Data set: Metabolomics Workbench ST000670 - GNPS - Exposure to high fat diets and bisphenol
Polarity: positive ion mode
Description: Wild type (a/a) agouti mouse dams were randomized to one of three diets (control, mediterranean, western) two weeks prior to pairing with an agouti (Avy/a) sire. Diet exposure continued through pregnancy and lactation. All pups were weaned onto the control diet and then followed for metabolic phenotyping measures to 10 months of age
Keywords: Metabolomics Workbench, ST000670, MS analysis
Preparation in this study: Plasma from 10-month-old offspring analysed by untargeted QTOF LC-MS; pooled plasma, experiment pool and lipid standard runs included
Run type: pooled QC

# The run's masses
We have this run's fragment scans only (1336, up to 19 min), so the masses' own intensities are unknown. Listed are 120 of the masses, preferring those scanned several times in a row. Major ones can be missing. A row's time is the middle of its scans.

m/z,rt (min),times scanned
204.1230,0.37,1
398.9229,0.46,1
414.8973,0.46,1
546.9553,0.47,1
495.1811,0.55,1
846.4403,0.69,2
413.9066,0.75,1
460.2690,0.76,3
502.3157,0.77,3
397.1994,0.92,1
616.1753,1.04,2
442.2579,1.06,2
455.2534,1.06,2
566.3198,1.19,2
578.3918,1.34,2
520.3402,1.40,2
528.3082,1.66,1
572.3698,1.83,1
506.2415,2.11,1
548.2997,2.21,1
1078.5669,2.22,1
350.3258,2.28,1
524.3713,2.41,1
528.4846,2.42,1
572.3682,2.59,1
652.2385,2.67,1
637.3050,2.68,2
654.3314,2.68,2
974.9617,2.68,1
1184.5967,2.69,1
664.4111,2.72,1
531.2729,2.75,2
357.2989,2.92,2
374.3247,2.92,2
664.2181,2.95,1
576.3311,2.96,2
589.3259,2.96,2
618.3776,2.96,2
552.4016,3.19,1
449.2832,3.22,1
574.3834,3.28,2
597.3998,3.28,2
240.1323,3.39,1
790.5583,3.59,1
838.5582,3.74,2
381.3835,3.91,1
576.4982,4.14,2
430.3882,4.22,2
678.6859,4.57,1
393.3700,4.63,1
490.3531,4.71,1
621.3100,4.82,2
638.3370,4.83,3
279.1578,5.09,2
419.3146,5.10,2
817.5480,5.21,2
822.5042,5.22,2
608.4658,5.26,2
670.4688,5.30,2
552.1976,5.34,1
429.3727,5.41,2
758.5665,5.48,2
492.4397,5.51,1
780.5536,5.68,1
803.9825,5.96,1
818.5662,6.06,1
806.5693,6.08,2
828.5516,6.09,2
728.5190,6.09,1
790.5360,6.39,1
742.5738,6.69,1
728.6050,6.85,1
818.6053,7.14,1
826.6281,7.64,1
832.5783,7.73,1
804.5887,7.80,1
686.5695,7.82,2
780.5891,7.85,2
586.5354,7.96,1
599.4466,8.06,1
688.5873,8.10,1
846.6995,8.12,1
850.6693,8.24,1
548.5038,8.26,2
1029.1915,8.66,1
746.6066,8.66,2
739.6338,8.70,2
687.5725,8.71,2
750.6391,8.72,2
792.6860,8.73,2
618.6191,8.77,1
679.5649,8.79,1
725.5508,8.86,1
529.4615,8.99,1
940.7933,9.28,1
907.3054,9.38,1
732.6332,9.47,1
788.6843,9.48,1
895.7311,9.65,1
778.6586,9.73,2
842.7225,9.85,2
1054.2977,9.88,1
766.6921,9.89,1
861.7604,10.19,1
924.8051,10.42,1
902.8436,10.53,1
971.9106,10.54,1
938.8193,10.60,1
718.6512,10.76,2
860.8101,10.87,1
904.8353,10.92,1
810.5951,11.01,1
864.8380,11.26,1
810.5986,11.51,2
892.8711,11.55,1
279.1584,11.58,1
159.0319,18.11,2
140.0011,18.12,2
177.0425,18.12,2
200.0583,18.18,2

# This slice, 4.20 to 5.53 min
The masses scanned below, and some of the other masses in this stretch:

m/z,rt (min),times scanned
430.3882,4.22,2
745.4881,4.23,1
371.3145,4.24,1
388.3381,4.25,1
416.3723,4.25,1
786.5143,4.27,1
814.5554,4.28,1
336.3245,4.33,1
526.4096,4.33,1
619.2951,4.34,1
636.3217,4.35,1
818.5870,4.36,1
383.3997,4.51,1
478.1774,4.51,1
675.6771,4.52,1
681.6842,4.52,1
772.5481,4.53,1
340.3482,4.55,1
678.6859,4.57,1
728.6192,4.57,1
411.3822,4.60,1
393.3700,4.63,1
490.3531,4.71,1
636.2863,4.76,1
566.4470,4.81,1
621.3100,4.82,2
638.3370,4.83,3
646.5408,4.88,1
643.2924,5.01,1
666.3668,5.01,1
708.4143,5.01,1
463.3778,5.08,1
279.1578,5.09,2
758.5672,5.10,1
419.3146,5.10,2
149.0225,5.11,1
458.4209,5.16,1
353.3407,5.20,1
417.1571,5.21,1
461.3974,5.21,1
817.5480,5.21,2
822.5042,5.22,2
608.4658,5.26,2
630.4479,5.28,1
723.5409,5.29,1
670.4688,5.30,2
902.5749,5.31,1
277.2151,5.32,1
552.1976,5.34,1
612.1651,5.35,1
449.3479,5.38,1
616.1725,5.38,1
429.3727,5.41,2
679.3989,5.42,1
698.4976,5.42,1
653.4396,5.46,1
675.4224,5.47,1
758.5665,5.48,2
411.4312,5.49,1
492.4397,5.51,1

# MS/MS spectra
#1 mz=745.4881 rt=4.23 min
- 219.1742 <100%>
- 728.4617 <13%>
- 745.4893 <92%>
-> Tentatively CC(C)(C)c1cc(Cn2c(=O)n(Cc3cc(C(C)(C)C)c(O)c(C(C)(C)C)c3)c(=O)n(Cc3cc(C(C)(C)C)c(O)c(C(C)(C)C)c3)c2=O)ccc1O (C44H61N3O6, [M+NH4]+). Estimated probability 0.67. Likely class: Benzene and substituted derivatives.
Ranked candidates for C44H61N3O6 [M+NH4]+:
CC(C)(C)c1cc(Cn2c(=O)n(Cc3cc(C(C)(C)C)c(O)c(C(C)(C)C)c3)c(=O)n(Cc3cc(C(C)(C)C)c(O)c(C(C)(C)C)c3)c2=O)ccc1O, p=0.67
other, p=0.33
Assigned peaks:
219.1742 C15H23O+
728.4617 C44H62N3O6+ (NH3 lost)
745.4893 C44H65N4O6+ (precursor)

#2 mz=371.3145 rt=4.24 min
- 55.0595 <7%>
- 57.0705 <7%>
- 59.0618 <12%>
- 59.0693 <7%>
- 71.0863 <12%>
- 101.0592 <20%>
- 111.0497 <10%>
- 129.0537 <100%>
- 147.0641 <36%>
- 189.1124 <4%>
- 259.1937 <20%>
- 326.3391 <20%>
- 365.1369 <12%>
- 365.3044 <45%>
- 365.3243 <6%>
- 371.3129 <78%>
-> The ion is C22H43O4+. Estimated probability 0.97.
Assigned peaks:
57.0705 C4H9+
71.0863 C5H11+
101.0592 C5H9O2+
129.0537 C6H9O3+
147.0641 C6H11O4+
189.1124 C9H17O4+ (C13H26 lost)
371.3129 C22H43O4+ (precursor)

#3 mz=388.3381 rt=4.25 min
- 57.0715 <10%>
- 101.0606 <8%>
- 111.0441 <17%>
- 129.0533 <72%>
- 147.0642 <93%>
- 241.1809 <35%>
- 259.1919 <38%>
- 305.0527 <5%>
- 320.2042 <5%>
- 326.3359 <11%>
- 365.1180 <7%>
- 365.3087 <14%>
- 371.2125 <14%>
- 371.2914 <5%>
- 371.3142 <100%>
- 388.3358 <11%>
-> Tentative composition C22H46NO4+. Estimated probability 0.79.
Ranked candidates for C22H42O4 [M+NH4]+:
Di(2-ethylhexyl) adipate, CCCCC(CC)COC(=O)CCCCC(=O)OCC(CC)CCCC, p=0.19
Dioctyl adipate, CCCCCCCCOC(=O)CCCCC(=O)OCCCCCCCC, p=0.08
other, p=0.73
Assigned peaks:
101.0606 C5H9O2+
111.0441 C6H7O2+
129.0533 C6H9O3+
147.0642 C6H11O4+
259.1919 C14H27O4+ (C8H19N lost)
371.3142 C22H43O4+ (NH3 lost)

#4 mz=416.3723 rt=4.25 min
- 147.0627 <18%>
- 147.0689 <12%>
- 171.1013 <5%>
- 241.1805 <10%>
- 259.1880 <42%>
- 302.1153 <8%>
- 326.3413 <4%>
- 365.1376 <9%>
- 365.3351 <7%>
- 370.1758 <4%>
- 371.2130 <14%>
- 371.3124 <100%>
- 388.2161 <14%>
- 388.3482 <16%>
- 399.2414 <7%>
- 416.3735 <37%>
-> Tentative composition C24H50NO4+. This scan alone may not settle the call. Estimated probability 0.79.
Assigned peaks:
171.1013 C9H15O3+
259.1880 C14H27O4+ (C10H23N lost)
326.3413 C21H44NO+ (C3H6O3 lost)
371.3124 C22H43O4+ (C2H7N lost)
416.3735 C24H50NO4+ (precursor)

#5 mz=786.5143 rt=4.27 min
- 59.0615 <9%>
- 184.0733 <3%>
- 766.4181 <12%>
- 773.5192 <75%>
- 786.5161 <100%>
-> Tentative composition C46H68N5O6+. This ion alone may not settle the call.

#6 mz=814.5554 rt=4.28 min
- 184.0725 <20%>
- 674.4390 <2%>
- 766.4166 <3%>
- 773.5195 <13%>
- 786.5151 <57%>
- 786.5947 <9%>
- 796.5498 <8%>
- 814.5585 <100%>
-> Tentative composition C44H81NO10P+.

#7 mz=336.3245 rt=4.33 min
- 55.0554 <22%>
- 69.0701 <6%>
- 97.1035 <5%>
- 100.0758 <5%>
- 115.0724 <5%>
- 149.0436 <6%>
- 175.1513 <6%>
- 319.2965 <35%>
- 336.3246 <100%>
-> The ion is C22H42NO+. This scan alone may not settle the call.

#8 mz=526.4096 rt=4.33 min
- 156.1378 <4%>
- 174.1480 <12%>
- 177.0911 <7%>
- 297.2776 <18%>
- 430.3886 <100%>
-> Formula candidates: C30H56NO6+ 0.80. Assuming C30H56NO6+: assigned ions: 430.3886 C25H52NO4+, 297.2776 C19H37O2+, 177.0911 C11H13O2+, 174.1480 C9H20NO2+, 156.1378 C9H18NO+. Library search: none.

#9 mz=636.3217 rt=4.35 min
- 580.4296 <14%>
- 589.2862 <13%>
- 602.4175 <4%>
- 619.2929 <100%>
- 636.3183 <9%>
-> Neutral losses: NH3 to 619.2929. Formula candidates: C29H50NO14+ 0.48; C42H42N3O3+ 0.16. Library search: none.

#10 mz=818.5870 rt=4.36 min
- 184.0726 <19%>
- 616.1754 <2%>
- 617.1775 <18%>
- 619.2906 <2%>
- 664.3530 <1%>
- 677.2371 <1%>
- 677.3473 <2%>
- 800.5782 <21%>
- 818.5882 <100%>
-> C44H85NO10P+; most likely C44H84NO10P as [M+H]+. No structure assigned. Estimated probability 0.74. Likely class: Glycerophospholipids. This scan alone may not settle the call.
Assigned peaks:
184.0726 C5H15NO4P+
800.5782 C44H83NO9P+ (H2O lost)
818.5882 C44H85NO10P+ (precursor)

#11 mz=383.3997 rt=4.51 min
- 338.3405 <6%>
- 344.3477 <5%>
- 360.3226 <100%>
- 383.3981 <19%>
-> The ion is C24H51N2O+. This scan alone may not settle the call. Much of the strong signal is not assigned to this ion.

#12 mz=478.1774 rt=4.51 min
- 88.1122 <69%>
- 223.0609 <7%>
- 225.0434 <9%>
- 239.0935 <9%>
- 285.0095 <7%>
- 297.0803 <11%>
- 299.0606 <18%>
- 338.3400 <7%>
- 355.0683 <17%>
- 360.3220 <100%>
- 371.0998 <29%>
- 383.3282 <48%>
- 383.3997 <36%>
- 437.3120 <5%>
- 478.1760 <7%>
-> Reads as siloxane background ion. This scan alone may not settle the call. Estimated probability 0.93.

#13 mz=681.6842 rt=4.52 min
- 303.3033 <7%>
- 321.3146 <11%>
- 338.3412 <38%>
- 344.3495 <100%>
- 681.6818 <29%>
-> Formula candidates: C43H89N2O3+ 0.80. If right, neutral C43H88N2O3, [M+H]+. Assuming C43H89N2O3+: assigned product ions: 344.3495 C21H46NO2+, 338.3412 C22H44NO+, 321.3146 C22H41O+, 303.3033 C22H39+. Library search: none.

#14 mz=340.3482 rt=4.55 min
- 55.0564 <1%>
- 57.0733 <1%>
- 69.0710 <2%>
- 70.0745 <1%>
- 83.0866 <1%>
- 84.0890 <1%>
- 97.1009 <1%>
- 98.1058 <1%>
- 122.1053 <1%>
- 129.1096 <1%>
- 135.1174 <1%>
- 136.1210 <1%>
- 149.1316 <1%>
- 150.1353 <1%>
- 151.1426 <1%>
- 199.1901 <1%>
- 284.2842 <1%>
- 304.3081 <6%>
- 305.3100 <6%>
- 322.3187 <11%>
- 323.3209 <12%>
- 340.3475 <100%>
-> Neutral losses: NH3 to 323.3209, H2O + NH3 to 305.3100, C4H8 to 284.2842. Low-mass fragments fit 135.1174 C10H15+, 97.1009 C7H13+, 83.0866 C6H11+, 69.0710 C5H9+. Formula: undetermined. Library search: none.

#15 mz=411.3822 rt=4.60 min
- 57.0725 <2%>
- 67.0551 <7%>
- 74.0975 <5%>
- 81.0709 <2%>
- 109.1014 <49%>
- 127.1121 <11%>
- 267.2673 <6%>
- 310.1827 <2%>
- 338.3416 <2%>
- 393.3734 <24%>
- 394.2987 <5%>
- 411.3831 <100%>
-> The ion is C26H51O3+. Estimated probability 1.00. Likely class: Fatty Acyls.
Assigned peaks:
67.0551 C5H7+
81.0709 C6H9+
109.1014 C8H13+
127.1121 C8H15O+
267.2673 C18H35O+ (C8H16O2 lost)
393.3734 C26H49O2+ (H2O lost)
411.3831 C26H51O3+ (precursor)

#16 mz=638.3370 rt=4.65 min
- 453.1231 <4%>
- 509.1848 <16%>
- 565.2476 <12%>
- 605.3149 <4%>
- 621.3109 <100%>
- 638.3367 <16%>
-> Tentative composition C33H54NO7P2+. Estimated probability 0.59.
Ranked candidates for C33H50O7P2 [M+NH4]+:
CC(C)(C)c1ccc(OP2OCC3(CO2)COP(=O)(Oc2ccc(C(C)(C)C)cc2C(C)(C)C)OC3)c(C(C)(C)C)c1, p=0.39
other, p=0.61
Assigned peaks:
453.1231 C21H27O7P2+ (C12H27N lost)
509.1848 C25H35O7P2+ (C8H19N lost)
565.2476 C29H43O7P2+ (C4H11N lost)
621.3109 C33H51O7P2+ (NH3 lost)
638.3367 C33H54NO7P2+ (precursor)

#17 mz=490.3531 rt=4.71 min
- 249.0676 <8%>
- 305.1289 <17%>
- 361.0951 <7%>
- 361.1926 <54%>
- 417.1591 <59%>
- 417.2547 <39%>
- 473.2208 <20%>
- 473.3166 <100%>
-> Tentative composition C29H48NO5+. Much of the strong signal is not assigned to this ion.

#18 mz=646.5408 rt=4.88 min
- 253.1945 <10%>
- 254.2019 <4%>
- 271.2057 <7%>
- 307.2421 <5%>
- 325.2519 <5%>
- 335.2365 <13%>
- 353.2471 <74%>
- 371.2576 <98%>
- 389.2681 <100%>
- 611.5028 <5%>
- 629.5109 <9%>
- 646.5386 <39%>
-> Tentative composition C40H72NO5+. Estimated probability 0.65.
Assigned peaks:
253.1945 C19H25+
271.2057 C19H27O+
307.2421 C23H31+
325.2519 C23H33O+
335.2365 C24H31O+
353.2471 C24H33O2+
389.2681 C24H37O4+
611.5028 C40H67O4+ (H2O + NH3 lost)
629.5109 C40H69O5+ (NH3 lost)
646.5386 C40H72NO5+ (precursor)

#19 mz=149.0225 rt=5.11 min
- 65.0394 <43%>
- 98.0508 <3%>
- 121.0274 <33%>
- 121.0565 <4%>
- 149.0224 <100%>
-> Tentative composition C8H5O3+. Possibly formed in the source. Estimated probability 0.87.
Assigned peaks:
65.0394 C5H5+ (C3O3 lost)
121.0274 C7H5O2+ (CO lost)
149.0224 C8H5O3+ (precursor)

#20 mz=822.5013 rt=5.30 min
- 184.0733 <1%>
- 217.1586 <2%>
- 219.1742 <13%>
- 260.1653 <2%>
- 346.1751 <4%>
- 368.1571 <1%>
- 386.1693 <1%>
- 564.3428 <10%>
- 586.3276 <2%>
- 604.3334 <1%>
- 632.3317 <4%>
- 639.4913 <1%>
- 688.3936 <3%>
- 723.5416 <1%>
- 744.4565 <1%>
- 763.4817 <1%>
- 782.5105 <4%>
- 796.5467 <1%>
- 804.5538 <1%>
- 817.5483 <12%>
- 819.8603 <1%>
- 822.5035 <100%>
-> Tentative composition C48H69N3NaO7+. Estimated probability 0.61.
Ranked candidates for C48H69N3O7 [M+Na]+:
CC(C)(C)c1cc(Cn2c(=O)n(Cc3cc(C(C)(C)C)c(O)c(C(C)(C)C)c3)c(=O)n(C(O)c3cc(C(C)(C)C)c(O)c(C(C)(C)C)c3)c2=O)cc(C(C)(C)C)c1O (in silico), p=0.05
CC(C)(C)c1cc(Cn2c(=O)n(Cc3cc(C(C)(C)C)c(O)c(C(C)(C)C)c3)c(=O)n(Cc3cc(C(C)(C)C)c(O)c(C(C)(C)CO)c3)c2=O)cc(C(C)(C)C)c1O (in silico), p=0.05
CC(C)(C)c1cc(Cn2c(=O)n(Cc3cc(C(C)(C)C)c(O)c(C(C)(C)C)c3)c(=O)n(Cc3cc(C(C)(C)C)c(O)c(C(C)(C)C)c3O)c2=O)cc(C(C)(C)C)c1O (in silico), p=0.03
other, p=0.87
Assigned peaks:
217.1586 C15H21O+
219.1742 C15H23O+
260.1653 C16H22NO2+
822.5035 C48H69N3NaO7+ (precursor)

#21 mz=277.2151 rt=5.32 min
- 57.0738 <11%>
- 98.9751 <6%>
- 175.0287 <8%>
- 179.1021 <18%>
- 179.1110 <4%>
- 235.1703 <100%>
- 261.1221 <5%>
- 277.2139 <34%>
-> Formula candidates: C18H29O2+ 0.19. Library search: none.

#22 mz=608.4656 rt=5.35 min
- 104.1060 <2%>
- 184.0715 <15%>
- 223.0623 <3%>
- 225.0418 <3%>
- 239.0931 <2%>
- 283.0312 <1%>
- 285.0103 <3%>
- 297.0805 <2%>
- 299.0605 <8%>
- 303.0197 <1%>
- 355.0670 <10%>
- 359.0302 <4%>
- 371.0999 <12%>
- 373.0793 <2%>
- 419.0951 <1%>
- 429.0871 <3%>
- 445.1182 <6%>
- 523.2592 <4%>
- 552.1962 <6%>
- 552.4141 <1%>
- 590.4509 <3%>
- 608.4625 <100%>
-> Level 3: LPC 24:0 | C32H66NO7P | [M+H]+.
Assigned peaks:
104.1060 C5H14NO+
590.4509 C32H65NO6P+ (H2O lost)
608.4625 C32H67NO7P+ (precursor)

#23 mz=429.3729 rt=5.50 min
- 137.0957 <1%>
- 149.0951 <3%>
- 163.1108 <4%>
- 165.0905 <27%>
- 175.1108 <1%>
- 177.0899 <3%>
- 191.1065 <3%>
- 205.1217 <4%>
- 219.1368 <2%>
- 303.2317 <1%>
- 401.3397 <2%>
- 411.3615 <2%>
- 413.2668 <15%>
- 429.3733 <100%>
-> The ion is C29H49O2+. Estimated probability 0.99. Likely class: Prenol lipids.
Ranked candidates:
Cc1c(C)c2c(c(C)c1O)C=CC(C)(CCCC(C)CCCC(C)CCCC(C)C)O2 as [M+H]+, p=0.12
Tocopherylquinone, CC1=C(C)C(=O)C(CCC(C)(O)CCCC(C)CCCC(C)CCCC(C)C)=C(C)C1=O as [M+H-H2O]+, p=0.09
Cc1c(C)c2c(c(C)c1O)CCC(C)(CCCC(C)CCCC(C)CCCC(C)(C)O)O2 as [M+H-H2O]+, p=0.04
13-hydroxy-alpha-tocopherol, Cc1c(C)c2c(c(C)c1O)CCC(C)(CCCC(C)CCCC(C)CCCC(C)CO)O2 as [M+H-H2O]+, p=0.03
other, p=0.72
Assigned peaks:
137.0957 C9H13O+
149.0951 C10H13O+
163.1108 C11H15O+
165.0905 C10H13O2+
175.1108 C12H15O+
177.0899 C11H13O2+
191.1065 C12H15O2+
205.1217 C13H17O2+
219.1368 C14H19O2+
303.2317 C20H31O2+ (C9H18 lost)
401.3397 C27H45O2+ (C2H4 lost)
411.3615 C29H47O+ (H2O lost)
429.3733 C29H49O2+ (precursor)

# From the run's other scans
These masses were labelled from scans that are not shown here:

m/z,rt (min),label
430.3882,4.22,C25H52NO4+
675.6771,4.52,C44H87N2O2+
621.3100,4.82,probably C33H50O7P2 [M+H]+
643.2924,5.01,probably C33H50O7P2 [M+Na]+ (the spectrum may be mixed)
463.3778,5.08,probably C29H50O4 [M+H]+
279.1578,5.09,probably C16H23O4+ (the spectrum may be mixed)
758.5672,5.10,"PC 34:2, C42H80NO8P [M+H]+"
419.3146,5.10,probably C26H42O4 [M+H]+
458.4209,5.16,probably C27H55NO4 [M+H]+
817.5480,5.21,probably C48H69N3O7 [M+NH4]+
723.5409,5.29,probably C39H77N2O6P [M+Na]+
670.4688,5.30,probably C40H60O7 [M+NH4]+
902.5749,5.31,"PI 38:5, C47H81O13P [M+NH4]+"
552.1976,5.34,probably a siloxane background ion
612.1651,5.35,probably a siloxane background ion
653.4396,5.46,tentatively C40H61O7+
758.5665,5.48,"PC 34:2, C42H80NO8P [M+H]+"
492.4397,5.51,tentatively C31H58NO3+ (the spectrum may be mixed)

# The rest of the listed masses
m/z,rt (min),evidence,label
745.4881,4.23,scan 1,"tentatively CC(C)(C)c1cc(Cn2c(=O)n(Cc3cc(C(C)(C)C)c(O)c(C(C)(C)C)c3)c(=O)n(Cc3cc(C(C)(C)C)c(O)c(C(C)(C)C)c3)c2=O)ccc1O, C44H61N3O6 [M+NH4]+, usually a lab contaminant"
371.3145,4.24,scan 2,C22H43O4+
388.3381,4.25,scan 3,tentatively C22H46NO4+
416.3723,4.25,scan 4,tentatively C24H50NO4+
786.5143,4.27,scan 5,tentatively C46H68N5O6+
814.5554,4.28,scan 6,tentatively C44H81NO10P+
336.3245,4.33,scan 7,probably C22H42NO+
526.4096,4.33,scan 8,unlabelled
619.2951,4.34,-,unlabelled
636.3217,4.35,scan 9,unlabelled
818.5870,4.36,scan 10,probably C44H84NO10P [M+H]+
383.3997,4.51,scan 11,probably C24H51N2O+ (the spectrum may be mixed)
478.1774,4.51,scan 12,probably a siloxane background ion
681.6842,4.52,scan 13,unlabelled
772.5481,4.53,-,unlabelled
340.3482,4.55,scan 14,unlabelled
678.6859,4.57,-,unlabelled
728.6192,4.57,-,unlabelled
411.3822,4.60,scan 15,C26H51O3+
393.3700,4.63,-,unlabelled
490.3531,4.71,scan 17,tentatively C29H48NO5+ (the spectrum may be mixed)
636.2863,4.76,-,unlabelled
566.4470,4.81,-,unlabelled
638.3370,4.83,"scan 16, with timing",probably [M+NH4]+ of the molecule that gives 621.3100 (C33H50O7P2)
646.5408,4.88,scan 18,tentatively C40H72NO5+
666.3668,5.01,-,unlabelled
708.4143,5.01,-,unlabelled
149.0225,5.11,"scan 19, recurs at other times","tentatively C8H5O3+ (perhaps background, or a peak's tail)"
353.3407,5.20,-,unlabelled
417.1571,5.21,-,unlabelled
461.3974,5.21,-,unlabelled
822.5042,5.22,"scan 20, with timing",probably [M+Na]+ of the molecule that gives 817.5480 (C48H69N3O7)
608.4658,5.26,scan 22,"LPC 24:0, C32H66NO7P [M+H]+"
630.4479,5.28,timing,probably [M+Na]+ of the molecule that gives 608.4658 (LPC 24:0)
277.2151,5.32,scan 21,unlabelled
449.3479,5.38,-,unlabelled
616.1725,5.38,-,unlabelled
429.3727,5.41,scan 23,C29H49O2+
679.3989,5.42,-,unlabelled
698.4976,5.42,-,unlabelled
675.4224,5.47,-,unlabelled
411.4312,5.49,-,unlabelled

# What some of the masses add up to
- At 4.82 min, 2 masses probably come from one molecule, C33H50O7P2: 621.3100 [M+H]+ and 638.3370 [M+NH4]+.
- At 5.21 min, 2 masses probably come from one molecule, C48H69N3O7: 817.5480 [M+NH4]+ and 822.5042 [M+Na]+.
- At 5.26 min, 2 masses probably come from one molecule, LPC 24:0 (C32H66NO7P): 608.4658 [M+H]+ and 630.4479 [M+Na]+.